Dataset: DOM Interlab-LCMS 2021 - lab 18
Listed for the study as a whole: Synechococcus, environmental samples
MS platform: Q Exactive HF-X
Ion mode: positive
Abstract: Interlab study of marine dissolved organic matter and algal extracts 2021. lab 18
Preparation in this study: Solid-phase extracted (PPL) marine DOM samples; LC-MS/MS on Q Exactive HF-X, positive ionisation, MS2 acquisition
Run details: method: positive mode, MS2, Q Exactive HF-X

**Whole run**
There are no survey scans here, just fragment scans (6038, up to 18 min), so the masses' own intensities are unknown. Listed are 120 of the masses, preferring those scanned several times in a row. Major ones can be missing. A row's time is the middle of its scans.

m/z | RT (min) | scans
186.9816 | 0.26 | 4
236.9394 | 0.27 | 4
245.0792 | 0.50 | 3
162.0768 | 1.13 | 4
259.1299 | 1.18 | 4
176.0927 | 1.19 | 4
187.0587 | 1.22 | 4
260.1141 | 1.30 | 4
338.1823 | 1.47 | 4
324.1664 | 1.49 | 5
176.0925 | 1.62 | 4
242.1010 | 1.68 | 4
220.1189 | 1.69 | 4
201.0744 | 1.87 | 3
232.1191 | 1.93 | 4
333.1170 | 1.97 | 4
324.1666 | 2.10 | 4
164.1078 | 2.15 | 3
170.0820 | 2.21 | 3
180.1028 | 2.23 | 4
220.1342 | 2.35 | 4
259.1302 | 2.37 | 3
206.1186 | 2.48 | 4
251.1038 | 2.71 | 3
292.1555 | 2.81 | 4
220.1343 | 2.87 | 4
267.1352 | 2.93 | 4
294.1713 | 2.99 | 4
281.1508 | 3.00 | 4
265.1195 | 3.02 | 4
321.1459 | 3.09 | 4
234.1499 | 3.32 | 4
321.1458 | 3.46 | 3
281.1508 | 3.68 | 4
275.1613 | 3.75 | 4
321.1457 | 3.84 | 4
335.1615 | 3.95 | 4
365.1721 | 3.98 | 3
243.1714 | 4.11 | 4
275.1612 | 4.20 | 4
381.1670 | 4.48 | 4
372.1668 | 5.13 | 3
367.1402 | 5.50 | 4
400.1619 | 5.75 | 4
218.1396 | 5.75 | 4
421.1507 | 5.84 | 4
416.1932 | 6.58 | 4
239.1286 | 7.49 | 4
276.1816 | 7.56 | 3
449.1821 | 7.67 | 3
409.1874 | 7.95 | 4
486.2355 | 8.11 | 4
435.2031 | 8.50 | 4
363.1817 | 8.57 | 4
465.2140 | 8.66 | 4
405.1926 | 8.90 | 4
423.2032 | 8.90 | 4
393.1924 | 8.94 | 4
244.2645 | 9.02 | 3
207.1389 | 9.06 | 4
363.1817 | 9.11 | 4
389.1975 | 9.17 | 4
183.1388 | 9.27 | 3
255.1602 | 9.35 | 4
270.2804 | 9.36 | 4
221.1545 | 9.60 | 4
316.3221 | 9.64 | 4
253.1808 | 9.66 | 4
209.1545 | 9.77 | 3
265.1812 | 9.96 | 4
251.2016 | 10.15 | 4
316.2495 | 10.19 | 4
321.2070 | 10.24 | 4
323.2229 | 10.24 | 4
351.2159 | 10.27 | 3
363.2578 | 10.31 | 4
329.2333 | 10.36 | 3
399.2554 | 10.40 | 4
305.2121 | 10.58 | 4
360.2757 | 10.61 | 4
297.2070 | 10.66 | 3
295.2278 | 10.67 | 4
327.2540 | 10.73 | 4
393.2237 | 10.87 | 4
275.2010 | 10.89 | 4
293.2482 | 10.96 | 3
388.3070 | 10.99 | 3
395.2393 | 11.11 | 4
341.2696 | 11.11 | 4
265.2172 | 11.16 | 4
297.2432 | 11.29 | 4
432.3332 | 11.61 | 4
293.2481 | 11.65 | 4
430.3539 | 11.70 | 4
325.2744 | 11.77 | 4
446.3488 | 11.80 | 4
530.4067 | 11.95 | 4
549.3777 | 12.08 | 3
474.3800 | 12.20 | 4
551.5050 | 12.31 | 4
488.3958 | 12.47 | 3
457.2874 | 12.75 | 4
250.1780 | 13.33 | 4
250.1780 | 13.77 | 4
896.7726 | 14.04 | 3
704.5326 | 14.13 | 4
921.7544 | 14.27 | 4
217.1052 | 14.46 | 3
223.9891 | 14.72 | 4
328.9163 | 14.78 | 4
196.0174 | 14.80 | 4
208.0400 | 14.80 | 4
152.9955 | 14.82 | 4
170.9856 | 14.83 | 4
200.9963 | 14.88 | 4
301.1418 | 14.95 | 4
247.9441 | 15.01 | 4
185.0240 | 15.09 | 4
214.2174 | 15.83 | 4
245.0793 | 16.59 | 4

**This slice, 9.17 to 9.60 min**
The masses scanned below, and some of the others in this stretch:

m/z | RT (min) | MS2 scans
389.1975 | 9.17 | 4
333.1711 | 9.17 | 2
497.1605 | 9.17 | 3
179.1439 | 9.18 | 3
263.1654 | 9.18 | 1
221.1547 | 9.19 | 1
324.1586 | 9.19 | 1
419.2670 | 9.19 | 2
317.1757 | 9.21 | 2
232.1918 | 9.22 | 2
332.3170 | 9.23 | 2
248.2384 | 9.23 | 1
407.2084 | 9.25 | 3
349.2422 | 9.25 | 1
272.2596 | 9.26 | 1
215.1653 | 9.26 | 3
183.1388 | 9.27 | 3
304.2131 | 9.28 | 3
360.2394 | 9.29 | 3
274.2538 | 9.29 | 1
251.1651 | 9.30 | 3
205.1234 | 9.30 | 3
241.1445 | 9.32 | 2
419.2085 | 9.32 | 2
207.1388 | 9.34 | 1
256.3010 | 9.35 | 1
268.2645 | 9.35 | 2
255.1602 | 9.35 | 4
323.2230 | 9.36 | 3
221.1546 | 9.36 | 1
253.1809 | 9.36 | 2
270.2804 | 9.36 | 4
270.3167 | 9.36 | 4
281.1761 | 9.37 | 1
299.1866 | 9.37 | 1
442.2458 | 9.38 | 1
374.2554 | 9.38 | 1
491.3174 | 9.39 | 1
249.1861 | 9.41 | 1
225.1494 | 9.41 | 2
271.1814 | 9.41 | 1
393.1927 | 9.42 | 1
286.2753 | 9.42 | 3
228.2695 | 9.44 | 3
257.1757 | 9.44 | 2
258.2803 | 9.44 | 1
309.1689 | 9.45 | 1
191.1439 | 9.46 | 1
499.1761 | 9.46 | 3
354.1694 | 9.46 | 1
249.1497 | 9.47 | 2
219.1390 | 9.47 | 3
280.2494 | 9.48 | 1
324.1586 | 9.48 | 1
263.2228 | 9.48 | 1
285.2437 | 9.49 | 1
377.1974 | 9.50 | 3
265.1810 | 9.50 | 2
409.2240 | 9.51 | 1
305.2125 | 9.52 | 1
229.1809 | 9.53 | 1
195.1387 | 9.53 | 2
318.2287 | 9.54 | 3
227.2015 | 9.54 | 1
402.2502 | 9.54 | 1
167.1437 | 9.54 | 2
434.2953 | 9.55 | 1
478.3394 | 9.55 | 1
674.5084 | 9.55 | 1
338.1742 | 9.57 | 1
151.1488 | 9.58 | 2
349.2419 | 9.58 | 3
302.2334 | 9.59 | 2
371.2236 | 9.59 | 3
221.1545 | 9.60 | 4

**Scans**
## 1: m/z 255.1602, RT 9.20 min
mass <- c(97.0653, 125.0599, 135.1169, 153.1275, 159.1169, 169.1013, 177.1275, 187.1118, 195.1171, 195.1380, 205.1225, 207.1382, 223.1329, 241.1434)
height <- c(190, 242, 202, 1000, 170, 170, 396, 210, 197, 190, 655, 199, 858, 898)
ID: The ion is C14H23O4+.
Fragment ions: m/z 97.0653 C6H9O+ | m/z 125.0599 C7H9O2+ | m/z 135.1169 C10H15+ | m/z 153.1275 C10H17O+ | m/z 159.1169 C12H15+ | m/z 169.1013 C13H13+ | m/z 177.1275 C12H17O+ | m/z 187.1118 C13H15O+ | m/z 195.1380 C12H19O2+ | m/z 205.1225 C13H17O2+ | m/z 207.1382 C13H19O2+ | m/z 223.1329 C13H19O3+ | m/z 241.1434 C13H21O4+

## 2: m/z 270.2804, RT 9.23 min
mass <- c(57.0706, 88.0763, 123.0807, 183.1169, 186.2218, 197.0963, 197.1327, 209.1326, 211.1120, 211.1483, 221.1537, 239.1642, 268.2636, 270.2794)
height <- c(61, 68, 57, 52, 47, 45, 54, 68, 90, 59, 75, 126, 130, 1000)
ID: Ion formula probably C17H36NO+.

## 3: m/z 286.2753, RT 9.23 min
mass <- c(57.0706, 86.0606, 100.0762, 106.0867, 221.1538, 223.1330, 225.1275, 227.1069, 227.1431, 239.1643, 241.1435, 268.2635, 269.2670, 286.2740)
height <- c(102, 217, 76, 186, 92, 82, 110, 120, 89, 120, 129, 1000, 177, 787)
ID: The ion is C17H36NO2+.
Fragment ions: m/z 57.0706 C4H9+ | m/z 86.0606 C4H8NO+ | m/z 100.0762 C5H10NO+ | m/z 106.0867 C4H12NO2+ | m/z 268.2635 C17H34NO+ | m/z 286.2740 precursor

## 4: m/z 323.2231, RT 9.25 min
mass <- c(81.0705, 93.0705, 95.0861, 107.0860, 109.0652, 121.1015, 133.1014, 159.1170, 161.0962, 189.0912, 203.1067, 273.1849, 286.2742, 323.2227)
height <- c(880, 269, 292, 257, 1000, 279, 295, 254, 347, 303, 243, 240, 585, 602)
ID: C19H31O4+; most likely C19H30O4 as [M+H]+. No structure assigned.
Fragment ions: m/z 81.0705 C6H9+ | m/z 93.0705 C7H9+ | m/z 95.0861 C7H11+ | m/z 107.0860 C8H11+ | m/z 109.0652 C7H9O+ | m/z 121.1015 C9H13+ | m/z 133.1014 C10H13+ | m/z 159.1170 C12H15+ | m/z 161.0962 C11H13O+ | m/z 273.1849 C18H25O2+ | m/z 323.2227 precursor

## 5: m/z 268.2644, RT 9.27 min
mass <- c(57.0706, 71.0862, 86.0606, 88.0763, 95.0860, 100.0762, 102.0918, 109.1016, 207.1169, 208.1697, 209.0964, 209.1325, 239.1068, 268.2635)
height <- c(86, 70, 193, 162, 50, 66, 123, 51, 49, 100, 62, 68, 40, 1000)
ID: The ion is C17H34NO+.
Fragment ions: m/z 57.0706 C4H9+ | m/z 71.0862 C5H11+ | m/z 95.0860 C7H11+ | m/z 109.1016 C8H13+ | m/z 268.2635 precursor

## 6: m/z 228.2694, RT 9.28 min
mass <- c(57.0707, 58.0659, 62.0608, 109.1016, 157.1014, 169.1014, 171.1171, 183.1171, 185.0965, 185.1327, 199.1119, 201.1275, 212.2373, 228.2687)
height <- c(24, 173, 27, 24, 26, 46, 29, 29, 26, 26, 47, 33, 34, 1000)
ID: The ion is C15H34N+.

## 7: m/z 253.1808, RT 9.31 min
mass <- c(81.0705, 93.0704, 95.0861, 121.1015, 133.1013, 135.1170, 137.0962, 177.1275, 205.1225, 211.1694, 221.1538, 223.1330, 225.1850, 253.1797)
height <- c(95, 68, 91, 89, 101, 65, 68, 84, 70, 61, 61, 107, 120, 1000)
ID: C15H25O3+; most likely C15H24O3 as [M+H]+. No structure assigned.
Fragment ions: m/z 81.0705 C6H9+ | m/z 93.0704 C7H9+ | m/z 95.0861 C7H11+ | m/z 121.1015 C9H13+ | m/z 133.1013 C10H13+ | m/z 135.1170 C10H15+ | m/z 137.0962 C9H13O+ | m/z 177.1275 C12H17O+ | m/z 205.1225 C13H17O2+ | m/z 211.1694 C13H23O2+ | m/z 221.1538 C14H21O2+ | m/z 223.1330 C13H19O3+ | m/z 225.1850 C14H25O2+ | m/z 253.1797 precursor

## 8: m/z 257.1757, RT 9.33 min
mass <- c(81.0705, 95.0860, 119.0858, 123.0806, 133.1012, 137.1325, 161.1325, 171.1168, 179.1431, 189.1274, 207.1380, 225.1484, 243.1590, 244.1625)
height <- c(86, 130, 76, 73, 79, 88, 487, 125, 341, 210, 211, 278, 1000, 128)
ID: The ion is C14H25O4+.
Fragment ions: m/z 81.0705 C6H9+ | m/z 95.0860 C7H11+ | m/z 119.0858 C9H11+ | m/z 123.0806 C8H11O+ | m/z 133.1012 C10H13+ | m/z 137.1325 C10H17+ | m/z 161.1325 C12H17+ | m/z 171.1168 C13H15+ | m/z 179.1431 C12H19O+ | m/z 189.1274 C13H17O+ | m/z 207.1380 C13H19O2+ | m/z 225.1484 C13H21O3+ | m/z 243.1590 C13H23O4+

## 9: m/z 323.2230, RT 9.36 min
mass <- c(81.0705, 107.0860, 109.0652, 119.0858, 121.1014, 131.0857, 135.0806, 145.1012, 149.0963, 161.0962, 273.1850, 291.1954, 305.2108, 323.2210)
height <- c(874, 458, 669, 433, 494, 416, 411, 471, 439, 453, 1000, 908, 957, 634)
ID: The ion is C19H31O4+.
Fragment ions: m/z 81.0705 C6H9+ | m/z 107.0860 C8H11+ | m/z 109.0652 C7H9O+ | m/z 119.0858 C9H11+ | m/z 121.1014 C9H13+ | m/z 131.0857 C10H11+ | m/z 135.0806 C9H11O+ | m/z 145.1012 C11H13+ | m/z 149.0963 C10H13O+ | m/z 161.0962 C11H13O+ | m/z 273.1850 C18H25O2+ | m/z 291.1954 C18H27O3+ | m/z 305.2108 C19H29O3+ | m/z 323.2210 precursor

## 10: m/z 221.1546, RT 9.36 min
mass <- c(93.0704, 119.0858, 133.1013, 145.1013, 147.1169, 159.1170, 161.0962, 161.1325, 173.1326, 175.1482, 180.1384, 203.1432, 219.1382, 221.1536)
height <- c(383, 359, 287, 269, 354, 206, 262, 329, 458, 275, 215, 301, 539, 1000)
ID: The ion is C14H21O2+.
Fragment ions: m/z 93.0704 C7H9+ | m/z 119.0858 C9H11+ | m/z 133.1013 C10H13+ | m/z 145.1013 C11H13+ | m/z 147.1169 C11H15+ | m/z 159.1170 C12H15+ | m/z 161.0962 C11H13O+ | m/z 161.1325 C12H17+ | m/z 173.1326 C13H17+ | m/z 175.1482 C13H19+ | m/z 203.1432 C14H19O+ | m/z 221.1536 precursor

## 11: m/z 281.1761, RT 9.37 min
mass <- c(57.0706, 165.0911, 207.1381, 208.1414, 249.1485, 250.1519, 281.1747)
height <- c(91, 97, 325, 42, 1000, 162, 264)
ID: The ion is C16H25O4+.
Fragment ions: m/z 57.0706 C4H9+ | m/z 165.0911 C10H13O2+ | m/z 207.1381 C13H19O2+ | m/z 249.1485 C15H21O3+ | m/z 281.1747 precursor

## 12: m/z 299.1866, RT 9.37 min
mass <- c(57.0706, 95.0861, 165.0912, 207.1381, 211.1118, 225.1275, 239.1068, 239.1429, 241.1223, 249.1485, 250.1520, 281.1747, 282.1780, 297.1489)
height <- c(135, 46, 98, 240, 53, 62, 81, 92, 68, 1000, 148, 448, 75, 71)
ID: C16H27O5+; most likely C16H26O5 as [M+H]+. No structure assigned.
Fragment ions: m/z 57.0706 C4H9+ | m/z 95.0861 C7H11+ | m/z 165.0912 C10H13O2+ | m/z 207.1381 C13H19O2+ | m/z 211.1118 C15H15O+ | m/z 249.1485 C15H21O3+ | m/z 281.1747 C16H25O4+

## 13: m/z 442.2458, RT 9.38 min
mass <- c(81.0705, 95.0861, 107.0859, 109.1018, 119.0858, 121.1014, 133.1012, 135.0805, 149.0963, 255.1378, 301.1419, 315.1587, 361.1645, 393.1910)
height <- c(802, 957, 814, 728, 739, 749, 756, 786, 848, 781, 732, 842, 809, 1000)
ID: C22H36NO8+; most likely C22H32O8 as [M+NH4]+. No structure assigned.
Fragment ions: m/z 81.0705 C6H9+ | m/z 95.0861 C7H11+ | m/z 107.0859 C8H11+ | m/z 109.1018 C8H13+ | m/z 119.0858 C9H11+ | m/z 121.1014 C9H13+ | m/z 133.1012 C10H13+ | m/z 135.0805 C9H11O+ | m/z 149.0963 C10H13O+ | m/z 315.1587 C19H23O4+ | m/z 361.1645 C20H25O6+ | m/z 393.1910 C21H29O7+

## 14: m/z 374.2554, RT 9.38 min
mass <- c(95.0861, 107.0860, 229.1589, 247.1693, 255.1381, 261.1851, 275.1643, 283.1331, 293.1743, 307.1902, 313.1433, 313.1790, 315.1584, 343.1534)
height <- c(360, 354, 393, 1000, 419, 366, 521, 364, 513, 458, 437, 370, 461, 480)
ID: Ion formula probably C19H36NO6+.
Fragment ions: m/z 95.0861 C7H11+ | m/z 107.0860 C8H11+ | m/z 229.1589 C16H21O+ | m/z 247.1693 C16H23O2+ | m/z 261.1851 C17H25O2+ | m/z 275.1643 C17H23O3+ | m/z 293.1743 C17H25O4+ | m/z 307.1902 C18H27O4+

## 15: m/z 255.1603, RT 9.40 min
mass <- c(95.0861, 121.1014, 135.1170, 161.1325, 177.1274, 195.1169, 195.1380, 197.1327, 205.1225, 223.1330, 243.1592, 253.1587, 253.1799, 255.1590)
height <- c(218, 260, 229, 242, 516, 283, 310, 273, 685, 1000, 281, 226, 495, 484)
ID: The ion is C14H23O4+. Possibly formed in the source.
Fragment ions: m/z 95.0861 C7H11+ | m/z 121.1014 C9H13+ | m/z 135.1170 C10H15+ | m/z 161.1325 C12H17+ | m/z 177.1274 C12H17O+ | m/z 195.1380 C12H19O2+ | m/z 205.1225 C13H17O2+ | m/z 223.1330 C13H19O3+ | m/z 255.1590 precursor

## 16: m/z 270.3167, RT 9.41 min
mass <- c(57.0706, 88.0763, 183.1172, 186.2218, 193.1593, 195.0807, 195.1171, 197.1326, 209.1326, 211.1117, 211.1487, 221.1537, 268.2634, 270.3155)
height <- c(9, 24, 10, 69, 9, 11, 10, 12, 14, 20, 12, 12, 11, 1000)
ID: The ion is C18H40N+.

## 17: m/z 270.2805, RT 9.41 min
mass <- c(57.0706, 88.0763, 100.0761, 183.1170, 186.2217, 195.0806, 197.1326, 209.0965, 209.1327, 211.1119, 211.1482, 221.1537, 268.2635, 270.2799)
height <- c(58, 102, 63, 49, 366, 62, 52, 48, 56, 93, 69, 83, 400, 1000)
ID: Ion formula probably C17H36NO+.

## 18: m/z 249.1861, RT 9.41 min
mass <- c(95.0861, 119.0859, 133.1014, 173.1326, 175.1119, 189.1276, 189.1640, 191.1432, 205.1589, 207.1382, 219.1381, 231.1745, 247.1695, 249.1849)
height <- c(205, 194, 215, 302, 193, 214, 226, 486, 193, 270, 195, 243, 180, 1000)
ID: The ion is C16H25O2+. This scan alone may not settle the call.
Fragment ions: m/z 95.0861 C7H11+ | m/z 119.0859 C9H11+ | m/z 133.1014 C10H13+ | m/z 173.1326 C13H17+ | m/z 175.1119 C12H15O+ | m/z 189.1276 C13H17O+ | m/z 189.1640 C14H21+ | m/z 191.1432 C13H19O+ | m/z 205.1589 C14H21O+ | m/z 207.1382 C13H19O2+ | m/z 219.1381 C14H19O2+ | m/z 231.1745 C16H23O+ | m/z 249.1849 precursor

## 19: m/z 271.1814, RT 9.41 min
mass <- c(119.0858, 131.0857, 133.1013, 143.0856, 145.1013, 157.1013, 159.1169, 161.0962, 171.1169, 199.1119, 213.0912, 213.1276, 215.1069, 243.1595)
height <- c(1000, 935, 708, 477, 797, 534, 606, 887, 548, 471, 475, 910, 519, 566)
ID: Fragments with one fitting formula: 171.1169 C13H15+, 159.1169 C12H15+, 157.1013 C12H13+, 145.1013 C11H13+, 143.0856 C11H11+, 133.1013 C10H13+, 131.0857 C10H11+, 119.0858 C9H11+. Candidate ion formulas, none certain: C17H23N2O+, score 0.43.

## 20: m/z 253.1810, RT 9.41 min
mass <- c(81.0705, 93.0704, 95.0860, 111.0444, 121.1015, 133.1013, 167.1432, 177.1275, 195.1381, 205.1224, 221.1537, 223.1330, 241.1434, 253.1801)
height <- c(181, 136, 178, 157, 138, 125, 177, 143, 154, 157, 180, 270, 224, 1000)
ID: The ion is C15H25O3+.
Fragment ions: m/z 81.0705 C6H9+ | m/z 93.0704 C7H9+ | m/z 95.0860 C7H11+ | m/z 111.0444 C6H7O2+ | m/z 121.1015 C9H13+ | m/z 133.1013 C10H13+ | m/z 167.1432 C11H19O+ | m/z 177.1275 C12H17O+ | m/z 195.1381 C12H19O2+ | m/z 205.1224 C13H17O2+ | m/z 221.1537 C14H21O2+ | m/z 223.1330 C13H19O3+ | m/z 253.1801 precursor

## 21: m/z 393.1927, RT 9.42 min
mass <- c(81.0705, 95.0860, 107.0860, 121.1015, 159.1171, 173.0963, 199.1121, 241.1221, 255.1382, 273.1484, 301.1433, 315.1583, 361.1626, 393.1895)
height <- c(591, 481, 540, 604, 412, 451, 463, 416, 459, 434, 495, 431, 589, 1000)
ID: Ion formula probably C21H29O7+. This scan alone may not settle the call.
Fragment ions: m/z 81.0705 C6H9+ | m/z 95.0860 C7H11+ | m/z 107.0860 C8H11+ | m/z 121.1015 C9H13+ | m/z 159.1171 C12H15+ | m/z 173.0963 C12H13O+ | m/z 199.1121 C14H15O+ | m/z 241.1221 C16H17O2+ | m/z 255.1382 C17H19O2+ | m/z 273.1484 C17H21O3+ | m/z 301.1433 C18H21O4+ | m/z 315.1583 C19H23O4+ | m/z 393.1895 precursor

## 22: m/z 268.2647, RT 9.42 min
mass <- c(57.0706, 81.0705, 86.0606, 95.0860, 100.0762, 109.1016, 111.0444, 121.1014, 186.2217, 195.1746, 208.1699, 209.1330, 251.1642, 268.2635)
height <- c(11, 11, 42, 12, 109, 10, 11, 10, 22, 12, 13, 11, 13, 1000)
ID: C17H34NO+; most likely C17H33NO as [M+H]+. No structure assigned.
Fragment ions: m/z 57.0706 C4H9+ | m/z 81.0705 C6H9+ | m/z 86.0606 C4H8NO+ | m/z 95.0860 C7H11+ | m/z 100.0762 C5H10NO+ | m/z 109.1016 C8H13+ | m/z 121.1014 C9H13+ | m/z 186.2217 C12H28N+ | m/z 195.1746 C13H23O+ | m/z 268.2635 precursor

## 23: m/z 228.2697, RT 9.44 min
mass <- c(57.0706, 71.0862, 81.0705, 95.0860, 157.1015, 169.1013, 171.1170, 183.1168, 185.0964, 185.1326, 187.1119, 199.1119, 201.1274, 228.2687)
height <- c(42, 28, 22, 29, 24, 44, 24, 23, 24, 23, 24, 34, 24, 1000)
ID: The ion is C15H34N+.

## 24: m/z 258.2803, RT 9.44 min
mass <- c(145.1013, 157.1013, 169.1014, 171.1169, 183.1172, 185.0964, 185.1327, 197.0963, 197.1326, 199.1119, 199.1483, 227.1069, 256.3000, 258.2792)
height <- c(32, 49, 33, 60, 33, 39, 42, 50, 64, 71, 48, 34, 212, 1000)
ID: Ion formula probably C16H36NO+.

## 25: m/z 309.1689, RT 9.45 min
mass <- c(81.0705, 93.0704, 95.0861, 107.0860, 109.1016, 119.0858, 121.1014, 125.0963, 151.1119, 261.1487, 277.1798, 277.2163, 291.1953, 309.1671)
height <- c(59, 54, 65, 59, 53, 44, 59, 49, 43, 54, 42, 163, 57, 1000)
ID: C15H26NaO5+; most likely C15H26O5 as [M+Na]+. No structure assigned. Another ion of the same compound would help confirm this.
Fragment ions: m/z 81.0705 C6H9+ | m/z 93.0704 C7H9+ | m/z 95.0861 C7H11+ | m/z 107.0860 C8H11+ | m/z 109.1016 C8H13+ | m/z 119.0858 C9H11+ | m/z 121.1014 C9H13+ | m/z 125.0963 C8H13O+ | m/z 151.1119 C10H15O+ | m/z 309.1671 precursor

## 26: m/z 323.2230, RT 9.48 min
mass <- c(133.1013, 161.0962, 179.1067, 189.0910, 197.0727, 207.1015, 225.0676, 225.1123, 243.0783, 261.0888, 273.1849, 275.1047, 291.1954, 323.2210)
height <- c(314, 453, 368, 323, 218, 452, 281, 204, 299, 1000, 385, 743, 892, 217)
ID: The ion is C19H31O4+. This scan alone may not settle the call.
Fragment ions: m/z 133.1013 C10H13+ | m/z 161.0962 C11H13O+ | m/z 179.1067 C11H15O2+ | m/z 207.1015 C12H15O3+ | m/z 225.1123 C12H17O4+ | m/z 273.1849 C18H25O2+ | m/z 291.1954 C18H27O3+ | m/z 323.2210 precursor

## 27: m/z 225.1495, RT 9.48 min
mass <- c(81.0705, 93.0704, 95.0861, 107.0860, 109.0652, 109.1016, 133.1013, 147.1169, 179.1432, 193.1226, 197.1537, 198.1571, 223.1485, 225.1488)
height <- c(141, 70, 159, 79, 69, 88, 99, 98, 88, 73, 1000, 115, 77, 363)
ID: The ion is C13H21O3+.
Fragment ions: m/z 81.0705 C6H9+ | m/z 93.0704 C7H9+ | m/z 95.0861 C7H11+ | m/z 107.0860 C8H11+ | m/z 109.0652 C7H9O+ | m/z 109.1016 C8H13+ | m/z 133.1013 C10H13+ | m/z 147.1169 C11H15+ | m/z 179.1432 C12H19O+ | m/z 193.1226 C12H17O2+ | m/z 197.1537 C12H21O2+ | m/z 225.1488 precursor

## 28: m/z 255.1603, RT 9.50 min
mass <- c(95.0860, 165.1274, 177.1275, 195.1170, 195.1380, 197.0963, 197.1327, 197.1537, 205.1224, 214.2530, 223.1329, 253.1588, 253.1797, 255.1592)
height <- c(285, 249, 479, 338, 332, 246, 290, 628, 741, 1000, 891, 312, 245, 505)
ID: C14H23O4+; most likely C14H22O4 as [M+H]+. No structure assigned.
Fragment ions: m/z 95.0860 C7H11+ | m/z 165.1274 C11H17O+ | m/z 177.1275 C12H17O+ | m/z 195.1380 C12H19O2+ | m/z 197.1537 C12H21O2+ | m/z 205.1224 C13H17O2+ | m/z 223.1329 C13H19O3+ | m/z 255.1592 precursor

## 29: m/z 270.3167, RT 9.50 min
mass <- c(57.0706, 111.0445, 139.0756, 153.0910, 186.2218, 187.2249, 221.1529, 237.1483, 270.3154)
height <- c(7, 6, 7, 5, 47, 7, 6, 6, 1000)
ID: The ion is C18H40N+. Class: Organonitrogen compounds.
Fragment ions: m/z 57.0706 C4H9+ | m/z 186.2218 C12H28N+ | m/z 270.3154 precursor

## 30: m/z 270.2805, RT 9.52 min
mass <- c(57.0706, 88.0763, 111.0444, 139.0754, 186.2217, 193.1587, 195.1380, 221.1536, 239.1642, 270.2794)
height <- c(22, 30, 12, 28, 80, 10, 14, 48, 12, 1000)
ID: Ion formula probably C17H36NO+. This scan alone may not settle the call.
Possible structures for C17H35NO [M+H]+ (probability): N-dodecylpentanamide, CCCCCCCCCCCCNC(=O)CCCC 12% | not listed 88%
Fragment ions: m/z 57.0706 C4H9+ | m/z 88.0763 C4H10NO+ | m/z 186.2217 C12H28N+ | m/z 270.2794 precursor

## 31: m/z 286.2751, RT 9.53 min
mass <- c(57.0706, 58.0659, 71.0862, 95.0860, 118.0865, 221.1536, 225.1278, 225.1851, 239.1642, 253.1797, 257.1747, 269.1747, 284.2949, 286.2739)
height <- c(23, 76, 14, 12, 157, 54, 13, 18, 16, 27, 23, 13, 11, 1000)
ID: The ion is C17H36NO2+.
Fragment ions: m/z 57.0706 C4H9+ | m/z 58.0659 C3H8N+ | m/z 71.0862 C5H11+ | m/z 95.0860 C7H11+ | m/z 118.0865 C5H12NO2+ | m/z 286.2739 precursor

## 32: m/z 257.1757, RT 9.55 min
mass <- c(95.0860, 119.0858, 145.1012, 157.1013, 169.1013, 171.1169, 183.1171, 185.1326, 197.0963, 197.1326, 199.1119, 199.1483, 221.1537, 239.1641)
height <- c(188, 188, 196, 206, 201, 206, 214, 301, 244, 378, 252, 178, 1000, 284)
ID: The ion is C14H25O4+.
Fragment ions: m/z 95.0860 C7H11+ | m/z 119.0858 C9H11+ | m/z 145.1012 C11H13+ | m/z 157.1013 C12H13+ | m/z 169.1013 C13H13+ | m/z 171.1169 C13H15+ | m/z 185.1326 C14H17+ | m/z 221.1537 C14H21O2+ | m/z 239.1641 C14H23O3+

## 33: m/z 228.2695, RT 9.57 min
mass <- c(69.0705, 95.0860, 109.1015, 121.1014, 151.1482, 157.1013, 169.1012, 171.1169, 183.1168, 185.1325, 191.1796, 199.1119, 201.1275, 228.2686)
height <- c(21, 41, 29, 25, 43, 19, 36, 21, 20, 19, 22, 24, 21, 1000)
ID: The ion is C15H34N+. This scan alone may not settle the call.

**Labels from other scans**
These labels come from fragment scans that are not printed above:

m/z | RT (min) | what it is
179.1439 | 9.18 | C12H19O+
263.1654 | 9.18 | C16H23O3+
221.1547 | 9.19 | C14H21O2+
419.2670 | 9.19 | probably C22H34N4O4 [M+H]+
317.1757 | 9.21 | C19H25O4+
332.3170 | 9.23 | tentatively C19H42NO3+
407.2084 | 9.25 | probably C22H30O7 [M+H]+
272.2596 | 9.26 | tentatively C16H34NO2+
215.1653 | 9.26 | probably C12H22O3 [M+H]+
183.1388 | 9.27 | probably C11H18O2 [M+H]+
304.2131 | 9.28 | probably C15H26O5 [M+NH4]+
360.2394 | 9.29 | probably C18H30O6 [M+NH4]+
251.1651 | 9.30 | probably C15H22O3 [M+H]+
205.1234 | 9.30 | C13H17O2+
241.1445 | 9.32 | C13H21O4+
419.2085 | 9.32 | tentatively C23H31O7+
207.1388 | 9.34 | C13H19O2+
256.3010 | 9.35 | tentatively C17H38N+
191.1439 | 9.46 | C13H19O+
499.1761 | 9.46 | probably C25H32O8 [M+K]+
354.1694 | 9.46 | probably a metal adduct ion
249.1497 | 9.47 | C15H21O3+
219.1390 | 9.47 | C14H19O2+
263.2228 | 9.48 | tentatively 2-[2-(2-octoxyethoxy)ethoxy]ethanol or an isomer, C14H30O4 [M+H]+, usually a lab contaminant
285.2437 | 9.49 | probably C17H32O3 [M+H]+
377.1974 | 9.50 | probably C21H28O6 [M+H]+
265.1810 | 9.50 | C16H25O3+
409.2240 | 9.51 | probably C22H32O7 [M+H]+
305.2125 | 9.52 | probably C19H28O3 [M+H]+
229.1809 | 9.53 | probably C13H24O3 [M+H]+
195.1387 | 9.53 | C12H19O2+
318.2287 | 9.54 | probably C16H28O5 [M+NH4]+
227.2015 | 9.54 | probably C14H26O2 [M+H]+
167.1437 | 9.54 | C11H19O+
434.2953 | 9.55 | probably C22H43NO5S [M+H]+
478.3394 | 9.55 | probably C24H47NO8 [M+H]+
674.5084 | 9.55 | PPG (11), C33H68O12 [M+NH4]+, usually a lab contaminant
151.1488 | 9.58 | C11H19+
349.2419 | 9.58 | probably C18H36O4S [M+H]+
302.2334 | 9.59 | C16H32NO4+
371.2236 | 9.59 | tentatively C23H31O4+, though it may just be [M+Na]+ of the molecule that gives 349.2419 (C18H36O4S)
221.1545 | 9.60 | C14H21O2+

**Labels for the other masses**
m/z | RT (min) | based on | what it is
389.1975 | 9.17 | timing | probably [M+H-H2O]+ of the molecule that gives 407.2084 (C22H30O7)
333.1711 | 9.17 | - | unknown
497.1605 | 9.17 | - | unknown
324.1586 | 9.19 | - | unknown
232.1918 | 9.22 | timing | probably [M+NH4]+ of the molecule that gives 215.1653 (C12H22O3)
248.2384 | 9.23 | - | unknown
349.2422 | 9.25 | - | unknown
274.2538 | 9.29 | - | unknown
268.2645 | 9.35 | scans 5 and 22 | probably C17H33NO [M+H]+
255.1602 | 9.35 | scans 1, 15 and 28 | probably C14H22O4 [M+H]+
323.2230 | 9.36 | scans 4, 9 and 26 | probably C19H30O4 [M+H]+
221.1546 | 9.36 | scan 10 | C14H21O2+
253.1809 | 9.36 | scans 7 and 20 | probably C15H24O3 [M+H]+
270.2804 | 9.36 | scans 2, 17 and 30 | tentatively C17H36NO+
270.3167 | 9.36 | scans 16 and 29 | probably C18H40N+
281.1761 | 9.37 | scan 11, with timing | probably [M+H-H2O]+ of the molecule that gives 299.1866 (C16H26O5)
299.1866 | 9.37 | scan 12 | probably C16H26O5 [M+H]+
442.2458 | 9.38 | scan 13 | probably C22H32O8 [M+NH4]+
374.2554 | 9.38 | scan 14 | tentatively C19H36NO6+
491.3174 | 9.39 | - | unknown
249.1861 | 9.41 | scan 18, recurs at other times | probably C16H25O2+ (perhaps background, or a peak's tail)
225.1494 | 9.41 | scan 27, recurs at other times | C13H21O3+ (perhaps background, or a peak's tail)
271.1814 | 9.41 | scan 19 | unknown
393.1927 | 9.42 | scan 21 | tentatively C21H29O7+
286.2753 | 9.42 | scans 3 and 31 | C17H36NO2+
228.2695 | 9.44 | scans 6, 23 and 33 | probably C15H34N+
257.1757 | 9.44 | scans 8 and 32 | C14H25O4+
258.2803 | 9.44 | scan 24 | tentatively C16H36NO+
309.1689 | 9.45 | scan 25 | probably C15H26O5 [M+Na]+
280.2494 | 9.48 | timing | probably [M+NH4]+ of the molecule that gives 263.2228 (tentatively 2-[2-(2-octoxyethoxy)ethoxy]ethanol or an isomer), usually a lab contaminant
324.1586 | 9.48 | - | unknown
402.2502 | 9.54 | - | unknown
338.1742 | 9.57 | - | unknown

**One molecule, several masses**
- At 9.25 min, 2 masses probably come from one molecule, C22H30O7: 407.2084 [M+H]+ and 389.1975 [M+H-H2O]+.
- At 9.26 min, 2 masses probably come from one molecule, C12H22O3: 215.1653 [M+H]+ and 232.1918 [M+NH4]+.
- At 9.37 min, 2 masses probably come from one molecule, C16H26O5: 299.1866 [M+H]+ and 281.1761 [M+H-H2O]+.
- At 9.48 min, 2 masses probably come from one molecule, tentatively 2-[2-(2-octoxyethoxy)ethoxy]ethanol or an isomer (C14H30O4), usually a lab contaminant: 263.2228 [M+H]+ and 280.2494 [M+NH4]+.